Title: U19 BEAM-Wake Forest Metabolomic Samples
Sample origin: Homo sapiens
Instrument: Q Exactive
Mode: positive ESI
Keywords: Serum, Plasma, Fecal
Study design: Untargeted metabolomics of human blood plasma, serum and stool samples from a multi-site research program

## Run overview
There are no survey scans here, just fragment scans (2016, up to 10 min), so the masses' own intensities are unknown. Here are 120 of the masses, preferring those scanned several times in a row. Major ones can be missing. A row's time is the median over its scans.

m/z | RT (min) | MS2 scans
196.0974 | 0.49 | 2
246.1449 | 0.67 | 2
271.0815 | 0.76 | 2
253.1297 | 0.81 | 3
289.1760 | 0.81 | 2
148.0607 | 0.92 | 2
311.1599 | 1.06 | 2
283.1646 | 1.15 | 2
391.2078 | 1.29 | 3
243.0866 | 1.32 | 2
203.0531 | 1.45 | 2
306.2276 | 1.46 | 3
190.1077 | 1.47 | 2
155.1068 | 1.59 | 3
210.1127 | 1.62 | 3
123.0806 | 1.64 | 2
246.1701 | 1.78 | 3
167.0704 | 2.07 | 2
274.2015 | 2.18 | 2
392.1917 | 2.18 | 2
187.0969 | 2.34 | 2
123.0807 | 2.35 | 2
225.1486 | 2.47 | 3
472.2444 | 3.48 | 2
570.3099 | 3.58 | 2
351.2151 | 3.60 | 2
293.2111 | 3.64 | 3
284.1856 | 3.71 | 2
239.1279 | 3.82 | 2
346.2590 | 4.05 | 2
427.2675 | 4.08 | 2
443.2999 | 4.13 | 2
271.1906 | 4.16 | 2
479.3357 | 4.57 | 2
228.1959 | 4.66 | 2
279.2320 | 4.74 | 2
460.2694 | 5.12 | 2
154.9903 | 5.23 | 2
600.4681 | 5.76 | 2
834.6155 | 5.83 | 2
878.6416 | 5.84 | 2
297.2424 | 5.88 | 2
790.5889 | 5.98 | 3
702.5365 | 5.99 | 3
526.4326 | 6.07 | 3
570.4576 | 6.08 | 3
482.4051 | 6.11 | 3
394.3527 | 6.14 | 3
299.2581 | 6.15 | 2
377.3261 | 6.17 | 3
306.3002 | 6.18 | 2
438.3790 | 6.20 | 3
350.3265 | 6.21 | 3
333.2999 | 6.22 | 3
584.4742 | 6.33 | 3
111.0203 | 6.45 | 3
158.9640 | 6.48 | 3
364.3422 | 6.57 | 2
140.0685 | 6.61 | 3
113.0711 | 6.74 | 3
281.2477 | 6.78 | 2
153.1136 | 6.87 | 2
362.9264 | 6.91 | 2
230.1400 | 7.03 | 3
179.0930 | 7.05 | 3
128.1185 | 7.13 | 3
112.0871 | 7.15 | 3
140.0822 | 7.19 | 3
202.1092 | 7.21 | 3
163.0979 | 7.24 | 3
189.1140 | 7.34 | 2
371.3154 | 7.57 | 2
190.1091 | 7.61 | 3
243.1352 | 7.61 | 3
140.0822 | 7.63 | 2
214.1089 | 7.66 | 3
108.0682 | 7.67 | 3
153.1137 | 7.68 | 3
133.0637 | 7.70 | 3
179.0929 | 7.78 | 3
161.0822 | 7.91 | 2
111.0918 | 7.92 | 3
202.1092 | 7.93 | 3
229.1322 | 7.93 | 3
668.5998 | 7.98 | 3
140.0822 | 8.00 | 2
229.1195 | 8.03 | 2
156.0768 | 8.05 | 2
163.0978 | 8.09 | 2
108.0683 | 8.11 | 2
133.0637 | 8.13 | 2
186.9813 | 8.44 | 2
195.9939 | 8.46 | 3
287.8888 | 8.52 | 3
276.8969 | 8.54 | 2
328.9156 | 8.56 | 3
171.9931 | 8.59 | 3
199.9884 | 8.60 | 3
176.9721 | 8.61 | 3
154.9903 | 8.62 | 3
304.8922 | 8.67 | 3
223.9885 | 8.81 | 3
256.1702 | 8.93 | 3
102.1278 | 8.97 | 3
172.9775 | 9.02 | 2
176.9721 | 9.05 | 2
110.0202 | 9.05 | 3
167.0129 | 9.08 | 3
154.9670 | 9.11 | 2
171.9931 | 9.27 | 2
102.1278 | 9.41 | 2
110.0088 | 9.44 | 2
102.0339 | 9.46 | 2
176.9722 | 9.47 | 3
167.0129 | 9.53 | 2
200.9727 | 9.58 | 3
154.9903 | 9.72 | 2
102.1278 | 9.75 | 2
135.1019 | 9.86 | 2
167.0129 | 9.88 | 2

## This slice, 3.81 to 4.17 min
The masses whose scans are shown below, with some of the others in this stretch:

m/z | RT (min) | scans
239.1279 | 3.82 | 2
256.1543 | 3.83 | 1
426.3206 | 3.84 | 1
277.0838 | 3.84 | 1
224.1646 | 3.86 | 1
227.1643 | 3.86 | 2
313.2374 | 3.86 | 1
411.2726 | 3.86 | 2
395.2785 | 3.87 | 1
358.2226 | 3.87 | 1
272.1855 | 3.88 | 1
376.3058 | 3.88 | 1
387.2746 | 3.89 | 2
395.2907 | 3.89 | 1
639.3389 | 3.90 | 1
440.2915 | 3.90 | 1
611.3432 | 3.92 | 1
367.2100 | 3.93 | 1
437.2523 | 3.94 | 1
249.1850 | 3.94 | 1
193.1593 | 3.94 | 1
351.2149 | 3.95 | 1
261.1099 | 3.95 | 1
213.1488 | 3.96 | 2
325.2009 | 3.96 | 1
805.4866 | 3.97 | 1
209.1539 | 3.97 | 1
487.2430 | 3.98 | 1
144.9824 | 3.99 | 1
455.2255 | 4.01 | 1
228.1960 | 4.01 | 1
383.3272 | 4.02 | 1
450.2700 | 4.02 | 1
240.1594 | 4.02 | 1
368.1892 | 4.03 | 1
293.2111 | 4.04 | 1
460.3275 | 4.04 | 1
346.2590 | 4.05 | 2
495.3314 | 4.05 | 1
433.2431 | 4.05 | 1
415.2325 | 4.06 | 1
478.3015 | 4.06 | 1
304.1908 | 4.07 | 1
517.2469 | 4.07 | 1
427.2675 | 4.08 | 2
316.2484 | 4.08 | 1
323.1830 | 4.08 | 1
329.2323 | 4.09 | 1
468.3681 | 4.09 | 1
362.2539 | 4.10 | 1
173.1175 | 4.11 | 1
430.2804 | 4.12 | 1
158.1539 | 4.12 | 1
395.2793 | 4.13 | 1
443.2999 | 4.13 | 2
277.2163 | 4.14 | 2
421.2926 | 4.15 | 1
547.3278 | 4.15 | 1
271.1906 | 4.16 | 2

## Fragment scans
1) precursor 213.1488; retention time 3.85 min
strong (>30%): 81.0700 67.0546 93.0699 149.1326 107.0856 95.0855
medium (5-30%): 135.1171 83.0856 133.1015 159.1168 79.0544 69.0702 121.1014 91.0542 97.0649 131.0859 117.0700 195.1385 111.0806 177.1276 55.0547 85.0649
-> Assigned ions: 149.1326 C11H17+, 93.0699 C7H9+, 81.0700 C6H9+, 67.0546 C5H7+. Ion formula C12H21O3+; adduct and structure open.

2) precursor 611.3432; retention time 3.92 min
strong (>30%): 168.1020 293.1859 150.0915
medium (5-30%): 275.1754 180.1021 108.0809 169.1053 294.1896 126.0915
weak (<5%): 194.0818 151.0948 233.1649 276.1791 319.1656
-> Assigned ions: 293.1859 C16H25N2O3+, 275.1754 C16H23N2O2+, 168.1020 C9H14NO2+, 150.0915 C9H12NO+. Tentative composition C33H47N4O7+.

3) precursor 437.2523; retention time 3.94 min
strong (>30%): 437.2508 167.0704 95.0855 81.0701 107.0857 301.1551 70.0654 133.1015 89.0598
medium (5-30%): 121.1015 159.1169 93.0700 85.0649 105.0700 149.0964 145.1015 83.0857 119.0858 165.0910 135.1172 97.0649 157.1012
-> Small ions: 133.1015 C10H13+, 107.0857 C8H11+, 95.0855 C7H11+, 81.0701 C6H9+, 70.0654 C4H8N+.

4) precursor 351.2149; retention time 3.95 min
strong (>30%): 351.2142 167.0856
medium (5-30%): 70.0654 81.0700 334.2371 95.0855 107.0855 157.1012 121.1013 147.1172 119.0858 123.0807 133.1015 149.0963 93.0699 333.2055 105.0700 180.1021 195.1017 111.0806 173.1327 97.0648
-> Small ions: 157.1012 C12H13+, 107.0855 C8H11+, 95.0855 C7H11+, 81.0700 C6H9+, 70.0654 C4H8N+.

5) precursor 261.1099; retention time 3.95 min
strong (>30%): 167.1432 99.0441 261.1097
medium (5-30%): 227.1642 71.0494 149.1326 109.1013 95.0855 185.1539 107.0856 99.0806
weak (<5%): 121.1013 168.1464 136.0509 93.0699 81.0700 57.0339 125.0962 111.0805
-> Ion formula C13H18NaO4+; adduct and structure open. This ion alone may not settle the call.

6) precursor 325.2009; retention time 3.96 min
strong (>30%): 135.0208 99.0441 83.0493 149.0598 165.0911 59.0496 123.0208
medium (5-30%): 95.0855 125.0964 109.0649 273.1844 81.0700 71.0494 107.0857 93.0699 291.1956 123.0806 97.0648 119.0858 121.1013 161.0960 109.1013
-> Ion formula C18H29O5+; adduct and structure open. This scan alone may not settle the call.

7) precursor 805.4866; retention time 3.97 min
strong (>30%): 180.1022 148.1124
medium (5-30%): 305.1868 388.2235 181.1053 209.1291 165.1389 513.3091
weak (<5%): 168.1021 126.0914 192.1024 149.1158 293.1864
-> Small ions: 165.1389 C10H17N2+, 148.1124 C10H14N+.

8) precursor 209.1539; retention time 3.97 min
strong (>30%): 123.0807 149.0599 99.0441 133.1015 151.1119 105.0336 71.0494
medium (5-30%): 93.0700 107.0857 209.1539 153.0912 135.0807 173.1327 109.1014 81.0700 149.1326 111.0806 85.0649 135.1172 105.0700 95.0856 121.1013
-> Neutral losses: 2 H2O to 173.1327, C4H8 to 153.0912, C2H4O2 to 149.1326. Assigned product ions: 151.1119 C10H15O+, 133.1015 C10H13+, 123.0807 C8H11O+, 105.0336 C7H5O+, 99.0441 C5H7O2+, 71.0494 C4H7O+. Likely formula C13H20O2 ([M+H]+, ion C13H21O2+).
Candidates for C13H20O2 [M+H]+, with the chance of each: CC(=O)C=CC12OC1(C)CCCC2(C)C (0.22); 3,5,5-trimethyl-4-(3-oxobutyl)cyclohex-2-en-1-one, CC(=O)CCC1C(C)=CC(=O)CC1(C)C (0.09); something else (0.69)

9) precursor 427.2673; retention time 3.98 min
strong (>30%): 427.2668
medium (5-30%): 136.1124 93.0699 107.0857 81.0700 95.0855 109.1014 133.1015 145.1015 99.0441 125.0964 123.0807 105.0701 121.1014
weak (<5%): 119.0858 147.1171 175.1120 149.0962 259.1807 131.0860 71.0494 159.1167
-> Small ions: 136.1124 C9H14N+, 107.0857 C8H11+, 95.0855 C7H11+, 93.0699 C7H9+, 81.0700 C6H9+.

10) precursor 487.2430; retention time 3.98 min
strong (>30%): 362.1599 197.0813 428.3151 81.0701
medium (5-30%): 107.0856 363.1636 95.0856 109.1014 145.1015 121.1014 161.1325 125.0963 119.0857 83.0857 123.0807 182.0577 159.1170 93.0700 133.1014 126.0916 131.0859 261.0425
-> Small ions: 145.1015 C11H13+, 109.1014 C8H13+, 107.0856 C8H11+, 95.0856 C7H11+, 81.0701 C6H9+.

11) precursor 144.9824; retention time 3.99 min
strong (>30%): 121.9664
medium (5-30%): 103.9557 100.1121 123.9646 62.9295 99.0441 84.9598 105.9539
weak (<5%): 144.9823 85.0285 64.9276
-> Reads as inorganic or metal-containing ion.

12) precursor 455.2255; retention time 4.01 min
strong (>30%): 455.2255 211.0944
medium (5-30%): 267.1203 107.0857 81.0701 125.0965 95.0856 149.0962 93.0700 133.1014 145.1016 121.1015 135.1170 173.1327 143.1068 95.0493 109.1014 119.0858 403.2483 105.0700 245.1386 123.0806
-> Assigned ions: 267.1203 C12H20NaO5+, 211.0944 C9H16NaO4+. Tentative composition C21H36NaO9+.

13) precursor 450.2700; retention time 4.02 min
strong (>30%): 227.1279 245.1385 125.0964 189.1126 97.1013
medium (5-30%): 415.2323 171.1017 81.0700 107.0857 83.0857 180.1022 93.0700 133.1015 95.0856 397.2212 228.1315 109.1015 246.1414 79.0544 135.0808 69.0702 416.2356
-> Neutral losses: H2O + NH3 to 415.2323. Fragment formulas: 245.1385 C12H21O5+, 227.1279 C12H19O4+, 125.0964 C8H13O+. Tentative composition C21H40NO9+.

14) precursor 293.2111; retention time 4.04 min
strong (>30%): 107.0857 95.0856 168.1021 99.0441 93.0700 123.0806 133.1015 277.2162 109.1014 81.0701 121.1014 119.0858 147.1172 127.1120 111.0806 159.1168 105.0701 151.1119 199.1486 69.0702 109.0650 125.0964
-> Assigned product ions: 107.0857 C8H11+, 99.0441 C5H7O2+, 95.0856 C7H11+. A weak lead: FA 18:4;O, C18H28O3, [M+H]+.

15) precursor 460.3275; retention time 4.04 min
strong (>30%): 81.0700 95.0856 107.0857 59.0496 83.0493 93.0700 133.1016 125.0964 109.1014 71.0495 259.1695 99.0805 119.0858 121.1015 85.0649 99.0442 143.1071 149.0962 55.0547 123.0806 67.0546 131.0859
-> Fragments: 95.0856 C7H11+, 81.0700 C6H9+. Likely formula C24H42O7 ([M+NH4]+, ion C24H46NO7+).

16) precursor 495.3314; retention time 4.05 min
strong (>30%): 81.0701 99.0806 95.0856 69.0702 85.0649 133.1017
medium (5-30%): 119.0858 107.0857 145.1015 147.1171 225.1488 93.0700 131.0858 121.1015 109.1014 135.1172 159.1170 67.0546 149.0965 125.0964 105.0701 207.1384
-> Assigned product ions: 133.1017 C10H13+, 99.0806 C6H11O+, 95.0856 C7H11+, 85.0649 C5H9O+, 81.0701 C6H9+, 69.0702 C5H9+. Ion formula C28H47O7+; adduct and structure open.
Candidates for C28H46O7 [M+H]+, with the chance of each: Pladienolide A, CCC(O)C(C)C1OC1CC(C)C=CC=C(C)C1OC(=O)CC(O)CCC(C)(O)C(O)C=CC1C (0.10); CCC(O)C(C)C1OC1CC(C)C=CC=CC1OC(=O)C(C)C(O)CCC(C)(O)C(O)C=CC1C (0.07); CCC(O)C(C)C1OC1CC(C)(O)C=CC=C(C)C1OC(=O)CC(O)CCC(C)(O)CC=CC1C (0.04); CCC(O)C(C)C1OC1CC(C)C=CC=C(C)C1OC(=O)CC(O)CCC(C)(O)CCC(=O)C1C (0.03); something else (0.76)

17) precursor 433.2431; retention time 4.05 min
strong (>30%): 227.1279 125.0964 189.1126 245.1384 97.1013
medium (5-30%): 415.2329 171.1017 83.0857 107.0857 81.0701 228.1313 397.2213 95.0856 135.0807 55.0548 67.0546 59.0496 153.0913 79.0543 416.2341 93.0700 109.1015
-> Likely magnesium adduct ion: MgC18H39N3O5S+.

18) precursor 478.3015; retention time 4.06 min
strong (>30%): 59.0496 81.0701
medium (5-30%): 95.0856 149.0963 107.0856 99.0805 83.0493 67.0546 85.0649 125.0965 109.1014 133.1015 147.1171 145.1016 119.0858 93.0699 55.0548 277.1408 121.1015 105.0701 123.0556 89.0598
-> Likely formula C23H40O9 ([M+NH4]+, ion C23H44NO9+). This scan alone may not settle the call.

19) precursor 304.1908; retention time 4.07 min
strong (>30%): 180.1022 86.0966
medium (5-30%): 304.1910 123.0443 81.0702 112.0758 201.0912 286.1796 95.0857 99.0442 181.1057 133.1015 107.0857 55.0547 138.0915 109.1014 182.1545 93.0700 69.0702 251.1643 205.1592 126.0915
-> Fragments: 180.1022 C10H14NO2+, 123.0443 C7H7O2+, 86.0966 C5H12N+. Ion formula C18H26NO3+; adduct and structure open.

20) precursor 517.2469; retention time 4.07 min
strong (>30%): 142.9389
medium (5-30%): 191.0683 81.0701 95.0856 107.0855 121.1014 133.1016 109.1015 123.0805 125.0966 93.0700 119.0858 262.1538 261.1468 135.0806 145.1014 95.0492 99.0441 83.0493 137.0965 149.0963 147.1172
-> Small ions: 133.1016 C10H13+, 121.1014 C9H13+, 107.0855 C8H11+, 95.0856 C7H11+, 81.0701 C6H9+.

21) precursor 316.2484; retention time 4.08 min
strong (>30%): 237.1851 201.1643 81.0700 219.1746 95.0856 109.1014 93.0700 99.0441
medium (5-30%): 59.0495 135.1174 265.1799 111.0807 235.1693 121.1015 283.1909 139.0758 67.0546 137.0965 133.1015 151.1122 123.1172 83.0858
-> Likely formula C17H30O4 ([M+NH4]+, ion C17H34NO4+).

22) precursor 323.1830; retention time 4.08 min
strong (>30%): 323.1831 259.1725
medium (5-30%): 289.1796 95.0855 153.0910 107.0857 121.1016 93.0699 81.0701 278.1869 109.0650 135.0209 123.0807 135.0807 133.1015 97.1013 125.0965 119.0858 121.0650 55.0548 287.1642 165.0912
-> Likely formula C16H28O5 ([M+Na]+, ion C16H28NaO5+). This ion alone may not settle the call.

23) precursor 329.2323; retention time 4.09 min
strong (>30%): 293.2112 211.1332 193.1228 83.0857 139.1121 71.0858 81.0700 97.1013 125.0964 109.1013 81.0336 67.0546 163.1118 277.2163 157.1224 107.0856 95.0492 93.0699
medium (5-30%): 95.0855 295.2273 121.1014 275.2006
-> Neutral losses: 2 H2O to 293.2112, 3 H2O to 275.2006. Peaks explained: 293.2112 C18H29O3+, 211.1332 C12H19O3+. Likely formula C18H32O5 ([M+H]+, ion C18H33O5+).

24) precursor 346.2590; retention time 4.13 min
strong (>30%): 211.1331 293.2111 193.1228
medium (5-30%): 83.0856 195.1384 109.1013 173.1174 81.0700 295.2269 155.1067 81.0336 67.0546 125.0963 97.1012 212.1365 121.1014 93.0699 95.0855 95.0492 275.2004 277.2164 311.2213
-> Appears at about the same time as scan 23, and the two masses fit one molecule, C18H32O5, as [M+H]+ there and [M+NH4]+ here. That would make the ion C18H36NO5+.

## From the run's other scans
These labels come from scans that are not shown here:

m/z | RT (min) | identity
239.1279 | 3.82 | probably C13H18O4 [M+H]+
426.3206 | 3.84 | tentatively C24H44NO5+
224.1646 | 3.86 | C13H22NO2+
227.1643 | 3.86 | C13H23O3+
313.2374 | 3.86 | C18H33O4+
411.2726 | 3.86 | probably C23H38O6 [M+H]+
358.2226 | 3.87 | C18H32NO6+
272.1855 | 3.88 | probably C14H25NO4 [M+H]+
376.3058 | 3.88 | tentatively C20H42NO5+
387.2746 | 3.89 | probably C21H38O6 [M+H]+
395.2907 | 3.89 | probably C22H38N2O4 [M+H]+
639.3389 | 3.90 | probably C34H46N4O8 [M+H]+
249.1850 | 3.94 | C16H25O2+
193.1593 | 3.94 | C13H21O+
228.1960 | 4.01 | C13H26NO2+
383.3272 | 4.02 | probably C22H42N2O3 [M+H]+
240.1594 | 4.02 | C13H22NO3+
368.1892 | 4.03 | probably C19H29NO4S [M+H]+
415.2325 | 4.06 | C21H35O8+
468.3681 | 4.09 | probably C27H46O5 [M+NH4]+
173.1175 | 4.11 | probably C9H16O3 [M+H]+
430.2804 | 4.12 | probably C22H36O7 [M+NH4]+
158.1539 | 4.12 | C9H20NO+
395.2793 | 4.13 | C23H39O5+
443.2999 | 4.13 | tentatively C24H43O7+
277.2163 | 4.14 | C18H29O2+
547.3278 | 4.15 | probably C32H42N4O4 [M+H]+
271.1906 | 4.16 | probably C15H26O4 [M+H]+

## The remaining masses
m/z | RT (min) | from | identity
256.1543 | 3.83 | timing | probably [M+NH4]+ of the molecule that gives 239.1279 (C13H18O4)
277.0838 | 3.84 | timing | probably [M+K]+ of the molecule that gives 239.1279 (C13H18O4)
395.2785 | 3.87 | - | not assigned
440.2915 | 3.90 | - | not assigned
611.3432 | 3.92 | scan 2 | tentatively C33H47N4O7+
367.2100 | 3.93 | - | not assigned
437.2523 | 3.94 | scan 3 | not assigned
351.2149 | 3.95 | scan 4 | not assigned
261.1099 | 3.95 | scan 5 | probably C13H18NaO4+
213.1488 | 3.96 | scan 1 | C12H21O3+
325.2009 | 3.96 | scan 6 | probably C18H29O5+
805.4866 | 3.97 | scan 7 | not assigned
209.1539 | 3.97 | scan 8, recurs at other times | probably C13H20O2 [M+H]+ (perhaps background, or a peak's tail)
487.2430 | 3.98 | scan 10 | not assigned
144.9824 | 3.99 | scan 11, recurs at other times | probably an inorganic or metal-containing ion (perhaps background, or a peak's tail)
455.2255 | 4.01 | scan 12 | tentatively C21H36NaO9+
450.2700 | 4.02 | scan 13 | tentatively C21H40NO9+
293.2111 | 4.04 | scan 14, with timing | tentatively FA 18:4;O, C18H28O3 [M+H]+, though it may just be [M+H-2H2O]+ of the molecule that gives 329.2323 (C18H32O5)
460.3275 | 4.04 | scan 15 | probably C24H42O7 [M+NH4]+
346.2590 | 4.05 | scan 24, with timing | probably [M+NH4]+ of the molecule that gives 329.2323 (C18H32O5)
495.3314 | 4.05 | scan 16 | C28H47O7+
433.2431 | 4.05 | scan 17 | probably a magnesium adduct ion
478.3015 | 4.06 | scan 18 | probably C23H40O9 [M+NH4]+
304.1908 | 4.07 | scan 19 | C18H26NO3+
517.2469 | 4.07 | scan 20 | not assigned
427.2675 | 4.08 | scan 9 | not assigned
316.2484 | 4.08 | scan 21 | probably C17H30O4 [M+NH4]+
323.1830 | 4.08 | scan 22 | probably C16H28O5 [M+Na]+
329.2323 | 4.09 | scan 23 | probably C18H32O5 [M+H]+
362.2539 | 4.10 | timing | probably [2M+NH4]+ of the molecule that gives 173.1175 (C9H16O3)
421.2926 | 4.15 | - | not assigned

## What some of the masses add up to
- At 3.82 min, 3 masses probably come from one molecule, C13H18O4: 239.1279 [M+H]+, 256.1543 [M+NH4]+ and 277.0838 [M+K]+.
- At 4.09 min, 2 masses probably come from one molecule, C18H32O5: 329.2323 [M+H]+ and 346.2590 [M+NH4]+.
- At 4.11 min, 2 masses probably come from one molecule, C9H16O3: 173.1175 [M+H]+ and 362.2539 [2M+NH4]+.